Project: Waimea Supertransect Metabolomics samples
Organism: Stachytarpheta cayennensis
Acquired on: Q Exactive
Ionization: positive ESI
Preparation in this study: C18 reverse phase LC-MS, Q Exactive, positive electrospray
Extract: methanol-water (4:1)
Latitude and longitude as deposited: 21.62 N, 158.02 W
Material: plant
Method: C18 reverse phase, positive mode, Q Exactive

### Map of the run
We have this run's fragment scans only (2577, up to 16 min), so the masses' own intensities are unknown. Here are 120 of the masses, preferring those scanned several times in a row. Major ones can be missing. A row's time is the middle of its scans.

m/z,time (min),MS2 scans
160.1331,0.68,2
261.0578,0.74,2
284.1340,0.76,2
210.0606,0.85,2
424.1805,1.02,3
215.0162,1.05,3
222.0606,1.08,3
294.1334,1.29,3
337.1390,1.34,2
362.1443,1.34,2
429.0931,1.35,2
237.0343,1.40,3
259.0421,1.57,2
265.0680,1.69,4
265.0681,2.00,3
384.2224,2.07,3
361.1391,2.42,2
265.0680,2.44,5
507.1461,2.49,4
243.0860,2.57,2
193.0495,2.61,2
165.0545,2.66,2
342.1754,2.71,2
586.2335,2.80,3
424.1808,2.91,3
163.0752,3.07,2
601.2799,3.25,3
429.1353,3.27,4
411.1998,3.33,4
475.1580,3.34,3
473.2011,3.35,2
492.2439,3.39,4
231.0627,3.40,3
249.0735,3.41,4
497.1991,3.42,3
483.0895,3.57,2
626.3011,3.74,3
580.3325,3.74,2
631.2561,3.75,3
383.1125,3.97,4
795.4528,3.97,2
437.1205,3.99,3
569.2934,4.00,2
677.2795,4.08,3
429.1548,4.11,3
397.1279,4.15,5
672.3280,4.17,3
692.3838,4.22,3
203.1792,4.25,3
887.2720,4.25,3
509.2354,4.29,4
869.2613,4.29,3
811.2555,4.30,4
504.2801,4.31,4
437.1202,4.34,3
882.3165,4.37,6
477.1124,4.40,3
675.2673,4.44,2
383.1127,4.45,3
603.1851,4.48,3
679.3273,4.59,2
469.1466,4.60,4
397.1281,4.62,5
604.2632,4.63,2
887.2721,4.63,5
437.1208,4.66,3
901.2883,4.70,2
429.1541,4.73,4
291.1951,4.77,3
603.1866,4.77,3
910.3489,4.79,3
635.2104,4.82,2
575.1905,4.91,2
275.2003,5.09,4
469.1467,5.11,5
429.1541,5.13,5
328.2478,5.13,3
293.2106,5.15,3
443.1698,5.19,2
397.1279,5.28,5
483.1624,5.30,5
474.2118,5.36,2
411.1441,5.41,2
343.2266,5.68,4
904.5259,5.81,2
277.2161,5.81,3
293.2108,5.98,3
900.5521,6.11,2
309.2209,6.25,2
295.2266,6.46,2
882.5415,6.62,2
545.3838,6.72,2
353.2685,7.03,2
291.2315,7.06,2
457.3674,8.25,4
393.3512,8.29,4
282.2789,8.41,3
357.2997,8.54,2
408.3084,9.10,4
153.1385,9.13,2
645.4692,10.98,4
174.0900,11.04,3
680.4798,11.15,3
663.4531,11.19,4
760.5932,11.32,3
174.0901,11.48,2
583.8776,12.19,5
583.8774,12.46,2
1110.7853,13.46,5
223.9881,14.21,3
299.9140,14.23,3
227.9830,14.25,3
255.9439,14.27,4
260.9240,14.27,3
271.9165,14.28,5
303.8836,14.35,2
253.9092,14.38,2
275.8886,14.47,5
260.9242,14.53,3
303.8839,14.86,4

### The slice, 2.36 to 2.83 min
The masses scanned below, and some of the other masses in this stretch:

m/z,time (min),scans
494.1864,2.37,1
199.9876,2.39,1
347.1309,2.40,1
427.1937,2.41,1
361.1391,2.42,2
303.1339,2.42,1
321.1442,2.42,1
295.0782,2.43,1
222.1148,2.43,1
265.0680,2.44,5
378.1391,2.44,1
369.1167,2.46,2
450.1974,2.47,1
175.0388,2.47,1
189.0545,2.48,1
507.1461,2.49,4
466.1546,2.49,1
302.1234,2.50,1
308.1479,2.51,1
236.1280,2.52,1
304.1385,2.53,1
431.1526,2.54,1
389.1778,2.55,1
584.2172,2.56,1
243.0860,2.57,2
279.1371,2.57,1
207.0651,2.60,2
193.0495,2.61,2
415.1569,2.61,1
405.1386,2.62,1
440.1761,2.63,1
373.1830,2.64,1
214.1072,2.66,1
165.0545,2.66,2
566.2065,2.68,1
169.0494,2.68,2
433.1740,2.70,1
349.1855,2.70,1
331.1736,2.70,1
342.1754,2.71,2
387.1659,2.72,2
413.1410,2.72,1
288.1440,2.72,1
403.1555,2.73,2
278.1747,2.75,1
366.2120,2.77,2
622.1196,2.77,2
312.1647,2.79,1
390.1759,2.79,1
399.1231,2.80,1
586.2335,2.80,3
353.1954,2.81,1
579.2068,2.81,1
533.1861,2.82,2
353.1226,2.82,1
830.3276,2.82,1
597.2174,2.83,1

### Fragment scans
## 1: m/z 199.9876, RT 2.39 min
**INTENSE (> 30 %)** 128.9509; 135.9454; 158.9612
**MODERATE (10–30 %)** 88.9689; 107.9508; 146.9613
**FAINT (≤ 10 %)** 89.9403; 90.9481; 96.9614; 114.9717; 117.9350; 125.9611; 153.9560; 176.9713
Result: Reads as inorganic or metal-containing ion.

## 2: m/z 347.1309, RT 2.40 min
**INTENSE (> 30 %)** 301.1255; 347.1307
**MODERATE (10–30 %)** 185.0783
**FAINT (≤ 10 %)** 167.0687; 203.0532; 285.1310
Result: Likely formula C13H24O9 ([M+Na]+, ion C13H24NaO9+).
Ranked candidates for C13H24O9 [M+Na]+:
- O=C(O)C(O)CCCCCOC1OC(CO)C(O)C(O)C1O (in silico): 0.11
- not listed: 0.89

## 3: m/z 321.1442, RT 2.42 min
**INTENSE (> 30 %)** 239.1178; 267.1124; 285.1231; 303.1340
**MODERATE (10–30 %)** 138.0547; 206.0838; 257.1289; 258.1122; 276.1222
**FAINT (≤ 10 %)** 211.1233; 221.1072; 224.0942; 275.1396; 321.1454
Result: Tentatively Cc1ncc(CO)c(Cc2nc(C)c(O)c(CO)c2CO)c1O or a related isomer (C16H20N2O5, [M+H]+). Likely class: Pyridines and derivatives.
Ranked candidates for C16H20N2O5 [M+H]+:
- Cc1ncc(CO)c(Cc2nc(C)c(O)c(CO)c2CO)c1O: 0.32
- Cc1ncc(CO)c(CO)c1Oc1c(C)ncc(CO)c1CO: 0.05
- Cc1ncc(Cc2nc(C)c(O)c(CO)c2CO)c(CO)c1O: 0.04
- not listed: 0.59

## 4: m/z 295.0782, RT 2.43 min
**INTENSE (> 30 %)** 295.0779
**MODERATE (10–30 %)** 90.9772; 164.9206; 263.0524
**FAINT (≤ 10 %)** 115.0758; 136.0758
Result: Best ion formula, uncertain: C12H16NaO7+. Another ion of the same compound would help confirm this.

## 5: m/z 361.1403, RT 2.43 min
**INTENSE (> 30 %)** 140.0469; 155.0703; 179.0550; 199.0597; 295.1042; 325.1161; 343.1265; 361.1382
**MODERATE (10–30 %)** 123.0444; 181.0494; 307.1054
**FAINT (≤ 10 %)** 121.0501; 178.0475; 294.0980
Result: Low-mass fragments fit 155.0703 C8H11O3+, 123.0444 C7H7O2+, 121.0501 C4H9O4+.

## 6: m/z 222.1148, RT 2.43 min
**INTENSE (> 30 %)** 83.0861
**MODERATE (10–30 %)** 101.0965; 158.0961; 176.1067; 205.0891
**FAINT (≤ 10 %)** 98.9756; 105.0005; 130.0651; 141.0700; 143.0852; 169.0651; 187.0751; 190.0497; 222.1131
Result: Best ion formula, uncertain: C9H20NO3S+. This spectrum alone may not be enough to confirm it.

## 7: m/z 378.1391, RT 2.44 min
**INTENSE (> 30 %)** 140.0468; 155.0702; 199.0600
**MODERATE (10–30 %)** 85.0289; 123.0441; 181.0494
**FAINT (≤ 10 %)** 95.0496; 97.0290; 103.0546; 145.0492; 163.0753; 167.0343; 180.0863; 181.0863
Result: Glucosyringic acid, COc1cc(C(=O)O)cc(OC)c1OC1OC(CO)C(O)C(O)C1O or a close isomer (C15H20O10, [M+NH4]+). Likely class: Tannins.
Ranked candidates for C15H20O10 [M+NH4]+:
- Glucosyringic acid, COc1cc(C(=O)O)cc(OC)c1OC1OC(CO)C(O)C(O)C1O: 0.40
- Benzoic acid + 1O, 2MeO, O-Hex, COc1cc(C(=O)OC2OC(CO)C(O)C(O)C2O)cc(OC)c1O: 0.12
- not listed: 0.48

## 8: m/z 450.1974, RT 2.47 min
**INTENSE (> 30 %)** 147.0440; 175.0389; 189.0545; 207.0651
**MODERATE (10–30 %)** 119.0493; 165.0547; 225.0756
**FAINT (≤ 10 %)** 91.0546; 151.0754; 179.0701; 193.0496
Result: Likely formula C19H28O11 ([M+NH4]+, ion C19H32NO11+). Likely class: Prenol lipids.
Ranked candidates for C19H28O11 [M+NH4]+:
- CCOC1C=C(CO)C2C(OC3OC(CO)C(O)C(O)C3O)OC=C(C(=O)OC)C12: 0.50
- CCOC1C=C(C)C2C(OC3OC(CO)C(O)C(O)C3O)OC=C(C(=O)OC)C12O: 0.14
- CC=C1C(OC2OC(CO)C(O)C(O)C2O)OC=C(C(=O)OC)C1CC(=O)OCC: 0.06
- not listed: 0.30

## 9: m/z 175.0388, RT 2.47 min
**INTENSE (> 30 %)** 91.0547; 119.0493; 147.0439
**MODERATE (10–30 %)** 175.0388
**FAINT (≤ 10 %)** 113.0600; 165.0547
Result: The ion is C10H7O3+.

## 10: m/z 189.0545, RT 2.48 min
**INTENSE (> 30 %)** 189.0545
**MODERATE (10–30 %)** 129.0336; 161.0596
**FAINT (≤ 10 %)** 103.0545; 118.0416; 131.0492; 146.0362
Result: The ion is C11H9O3+.

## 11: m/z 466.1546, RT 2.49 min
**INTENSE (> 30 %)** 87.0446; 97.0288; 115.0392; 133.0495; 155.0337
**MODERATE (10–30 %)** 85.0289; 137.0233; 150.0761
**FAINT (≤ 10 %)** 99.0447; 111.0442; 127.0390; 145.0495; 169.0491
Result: The ion is C18H28NO13+.

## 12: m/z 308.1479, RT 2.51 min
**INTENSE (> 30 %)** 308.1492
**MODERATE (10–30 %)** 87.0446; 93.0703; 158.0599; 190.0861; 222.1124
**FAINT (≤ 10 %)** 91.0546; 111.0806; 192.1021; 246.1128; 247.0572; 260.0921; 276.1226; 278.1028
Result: The ion is C16H22NO5+.

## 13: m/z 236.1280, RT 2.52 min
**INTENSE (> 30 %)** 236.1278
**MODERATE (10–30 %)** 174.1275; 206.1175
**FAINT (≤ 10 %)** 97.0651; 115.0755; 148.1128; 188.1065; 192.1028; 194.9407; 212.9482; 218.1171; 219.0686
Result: Likely formula C13H17NO3 ([M+H]+, ion C13H18NO3+).

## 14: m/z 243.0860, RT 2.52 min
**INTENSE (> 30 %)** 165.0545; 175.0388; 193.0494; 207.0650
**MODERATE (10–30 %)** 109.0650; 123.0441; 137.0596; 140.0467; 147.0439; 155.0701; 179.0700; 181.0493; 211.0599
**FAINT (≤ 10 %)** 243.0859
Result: The ion is C11H15O6+.

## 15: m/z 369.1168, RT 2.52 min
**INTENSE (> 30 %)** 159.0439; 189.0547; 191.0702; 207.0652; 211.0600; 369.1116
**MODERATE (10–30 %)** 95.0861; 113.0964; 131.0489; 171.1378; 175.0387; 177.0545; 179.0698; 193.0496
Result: Tentatively Feretoside, COC(=O)C1=COC(OC2OC(CO)C(O)C(O)C2O)C2C(CO)=CC(O)C12 or a related isomer (C17H24O11, [M+H-2H2O]+).

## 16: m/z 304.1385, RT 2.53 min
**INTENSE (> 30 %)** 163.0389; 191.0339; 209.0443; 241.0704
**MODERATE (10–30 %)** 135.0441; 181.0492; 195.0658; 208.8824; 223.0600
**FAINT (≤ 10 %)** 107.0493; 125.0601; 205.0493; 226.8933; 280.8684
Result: Best ion formula, uncertain: C13H22NO7+.

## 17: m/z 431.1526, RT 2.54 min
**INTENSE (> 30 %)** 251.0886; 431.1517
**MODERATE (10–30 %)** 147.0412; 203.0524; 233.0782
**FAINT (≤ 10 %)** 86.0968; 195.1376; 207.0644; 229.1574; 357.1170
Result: Likely formula C17H28O11 ([M+Na]+, ion C17H28NaO11+). Likely class: Prenol lipids.

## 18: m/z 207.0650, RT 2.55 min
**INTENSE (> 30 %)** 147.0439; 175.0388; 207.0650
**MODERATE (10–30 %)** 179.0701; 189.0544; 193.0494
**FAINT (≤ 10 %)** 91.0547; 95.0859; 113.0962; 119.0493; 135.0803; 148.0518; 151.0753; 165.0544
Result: The ion is C11H11O4+.

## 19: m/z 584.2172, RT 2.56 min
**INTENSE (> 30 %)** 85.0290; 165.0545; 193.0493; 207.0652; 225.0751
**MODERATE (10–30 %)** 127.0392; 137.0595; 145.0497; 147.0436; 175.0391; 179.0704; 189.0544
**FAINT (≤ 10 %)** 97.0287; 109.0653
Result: Likely formula C23H34O16 ([M+NH4]+, ion C23H38NO16+). Likely class: Prenol lipids.

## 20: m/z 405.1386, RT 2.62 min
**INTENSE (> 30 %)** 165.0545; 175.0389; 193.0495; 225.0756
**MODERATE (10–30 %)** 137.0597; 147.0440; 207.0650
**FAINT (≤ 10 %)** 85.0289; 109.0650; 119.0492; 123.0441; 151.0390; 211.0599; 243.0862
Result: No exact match. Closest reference: 6beta-hydroxyloganin, COC(=O)C1=COC(OC2OC(CO)C(O)C(O)C2O)C2C(C)C(O)C(O)C12 ([M+H]+ 407.1548), shifted by -2.0157 (-H2). Formula C17H24O11, [M+H]+. The scaffold is a hypothesis.

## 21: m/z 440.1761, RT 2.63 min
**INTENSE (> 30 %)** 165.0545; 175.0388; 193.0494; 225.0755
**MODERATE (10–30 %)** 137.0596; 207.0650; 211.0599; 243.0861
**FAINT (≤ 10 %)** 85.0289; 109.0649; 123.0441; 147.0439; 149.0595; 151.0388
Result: Likely formula C17H26O12 ([M+NH4]+, ion C17H30NO12+). Likely class: Prenol lipids.
Ranked candidates for C17H26O12 [M+NH4]+:
- Lamiide, COC(=O)C1=COC(OC2OC(CO)C(O)C(O)C2O)C2C1(O)CC(O)C2(C)O: 0.15
- COC(=O)C1=COC(OC2OC(CO)C(O)C(O)C2O)C2C(C)(O)CC(O)C12O: 0.05
- COC(=O)C1=COC(OC2OC(CO)C(O)C(O)C2O)C2C(C)C(O)C(O)C12O: 0.03
- not listed: 0.77

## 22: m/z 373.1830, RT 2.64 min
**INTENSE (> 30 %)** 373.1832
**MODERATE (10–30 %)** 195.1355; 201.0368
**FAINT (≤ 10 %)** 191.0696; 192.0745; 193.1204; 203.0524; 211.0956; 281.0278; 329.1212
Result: Likely formula C16H30O8 ([M+Na]+, ion C16H30NaO8+). Likely class: Fatty Acyls.

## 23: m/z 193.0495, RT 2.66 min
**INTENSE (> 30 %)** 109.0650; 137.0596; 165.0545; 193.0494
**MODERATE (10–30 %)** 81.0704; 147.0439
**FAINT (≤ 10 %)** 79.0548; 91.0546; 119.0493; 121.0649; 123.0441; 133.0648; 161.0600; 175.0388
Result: The ion is C10H9O4+. May be an in-source fragment.

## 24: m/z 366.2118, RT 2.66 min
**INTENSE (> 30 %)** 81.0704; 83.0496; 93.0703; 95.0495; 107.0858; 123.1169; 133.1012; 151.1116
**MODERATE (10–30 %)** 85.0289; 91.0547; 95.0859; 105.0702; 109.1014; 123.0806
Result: Likely formula C16H28O8 ([M+NH4]+, ion C16H32NO8+).

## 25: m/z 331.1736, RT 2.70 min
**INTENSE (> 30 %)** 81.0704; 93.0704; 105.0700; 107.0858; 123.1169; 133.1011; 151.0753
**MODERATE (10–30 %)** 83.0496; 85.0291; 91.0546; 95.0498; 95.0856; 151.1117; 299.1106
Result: Best ion formula, uncertain: C16H27O7+. Another ion of the same compound would help confirm this.

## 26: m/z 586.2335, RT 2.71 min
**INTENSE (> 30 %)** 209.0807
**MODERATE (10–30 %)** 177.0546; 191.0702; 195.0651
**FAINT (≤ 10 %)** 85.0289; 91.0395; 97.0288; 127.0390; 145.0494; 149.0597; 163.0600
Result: Likely formula C23H36O16 ([M+NH4]+, ion C23H40NO16+). Likely class: Prenol lipids.
Ranked candidates for C23H36O16 [M+NH4]+:
- COC(=O)C1=COC(OC2OC(COC3OC(CO)C(O)C(O)C3O)C(O)C(O)C2O)C2C(C)(O)CCC12O: 0.12
- COC(=O)C1=COC(OC2OC(COC3OC(CO)C(O)C(O)C3O)C(O)C(O)C2O)C2C(C)C(O)CC12O: 0.06
- not listed: 0.82

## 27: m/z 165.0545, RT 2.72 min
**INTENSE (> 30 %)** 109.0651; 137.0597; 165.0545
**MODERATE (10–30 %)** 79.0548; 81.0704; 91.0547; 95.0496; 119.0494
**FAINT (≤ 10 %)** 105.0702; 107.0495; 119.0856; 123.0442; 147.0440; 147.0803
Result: The ion is C9H9O3+. May be an in-source fragment.

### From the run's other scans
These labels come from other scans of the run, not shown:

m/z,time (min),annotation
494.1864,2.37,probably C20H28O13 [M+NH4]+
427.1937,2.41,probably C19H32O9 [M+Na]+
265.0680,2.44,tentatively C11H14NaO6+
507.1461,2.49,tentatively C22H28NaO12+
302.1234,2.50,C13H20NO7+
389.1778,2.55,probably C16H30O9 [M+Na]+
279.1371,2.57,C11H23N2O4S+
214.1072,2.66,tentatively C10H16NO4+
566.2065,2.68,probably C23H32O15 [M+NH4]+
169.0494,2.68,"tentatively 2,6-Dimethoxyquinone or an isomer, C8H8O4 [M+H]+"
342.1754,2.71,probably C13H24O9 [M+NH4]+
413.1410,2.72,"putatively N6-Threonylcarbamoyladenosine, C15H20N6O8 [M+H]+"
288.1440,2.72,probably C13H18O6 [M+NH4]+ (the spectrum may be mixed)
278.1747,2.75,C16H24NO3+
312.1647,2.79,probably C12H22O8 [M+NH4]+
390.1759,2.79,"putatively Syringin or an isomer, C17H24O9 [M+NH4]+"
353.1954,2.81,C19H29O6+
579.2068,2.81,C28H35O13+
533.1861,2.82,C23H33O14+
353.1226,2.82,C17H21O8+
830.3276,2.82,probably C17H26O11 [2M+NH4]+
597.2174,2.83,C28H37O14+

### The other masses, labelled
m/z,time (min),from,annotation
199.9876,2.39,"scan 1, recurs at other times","probably an inorganic or metal-containing ion (perhaps background, or a peak's tail)"
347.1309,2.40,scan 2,probably C13H24O9 [M+Na]+
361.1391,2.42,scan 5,not assigned
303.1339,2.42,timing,probably [M+H-H2O]+ of the molecule that gives 321.1442 (tentatively Cc1ncc(CO)c(Cc2nc(C)c(O)c(CO)c2CO)c1O or an isomer)
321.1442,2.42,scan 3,"tentatively Cc1ncc(CO)c(Cc2nc(C)c(O)c(CO)c2CO)c1O or an isomer, C16H20N2O5 [M+H]+"
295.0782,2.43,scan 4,tentatively C12H16NaO7+
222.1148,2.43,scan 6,tentatively C9H20NO3S+
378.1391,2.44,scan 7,"Glucosyringic acid or an isomer, C15H20O10 [M+NH4]+"
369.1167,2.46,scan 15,"tentatively Feretoside or an isomer, C17H24O11 [M+H-2H2O]+"
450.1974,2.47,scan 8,probably C19H28O11 [M+NH4]+
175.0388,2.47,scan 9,C10H7O3+
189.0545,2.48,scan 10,C11H9O3+
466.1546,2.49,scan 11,C18H28NO13+
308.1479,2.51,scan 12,C16H22NO5+
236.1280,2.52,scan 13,probably C13H17NO3 [M+H]+
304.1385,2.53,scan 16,tentatively C13H22NO7+
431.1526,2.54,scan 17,probably C17H28O11 [M+Na]+
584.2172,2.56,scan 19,probably C23H34O16 [M+NH4]+
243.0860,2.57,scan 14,C11H15O6+
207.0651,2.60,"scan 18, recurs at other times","C11H11O4+ (perhaps background, or a peak's tail)"
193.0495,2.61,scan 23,C10H9O4+
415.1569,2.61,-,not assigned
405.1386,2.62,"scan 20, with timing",probably [M+H-H2O]+ of the molecule that gives 440.1761 (C17H26O12)
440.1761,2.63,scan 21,probably C17H26O12 [M+NH4]+
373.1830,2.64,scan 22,probably C16H30O8 [M+Na]+
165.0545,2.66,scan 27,C9H9O3+
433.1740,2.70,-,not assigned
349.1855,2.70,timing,probably [M+H]+ of the molecule that gives 366.2120 (C16H28O8)
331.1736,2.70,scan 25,tentatively C16H27O7+
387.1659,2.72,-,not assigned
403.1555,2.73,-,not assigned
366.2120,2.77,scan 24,probably C16H28O8 [M+NH4]+
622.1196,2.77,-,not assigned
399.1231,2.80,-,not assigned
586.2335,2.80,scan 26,probably C23H36O16 [M+NH4]+

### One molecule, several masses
- At 2.42 min, 2 masses probably come from one molecule, tentatively Cc1ncc(CO)c(Cc2nc(C)c(O)c(CO)c2CO)c1O or an isomer (C16H20N2O5): 321.1442 [M+H]+ and 303.1339 [M+H-H2O]+.
- At 2.63 min, 2 masses probably come from one molecule, C17H26O12: 440.1761 [M+NH4]+ and 405.1386 [M+H-H2O]+.
- At 2.77 min, 2 masses probably come from one molecule, C16H28O8: 366.2120 [M+NH4]+ and 349.1855 [M+H]+.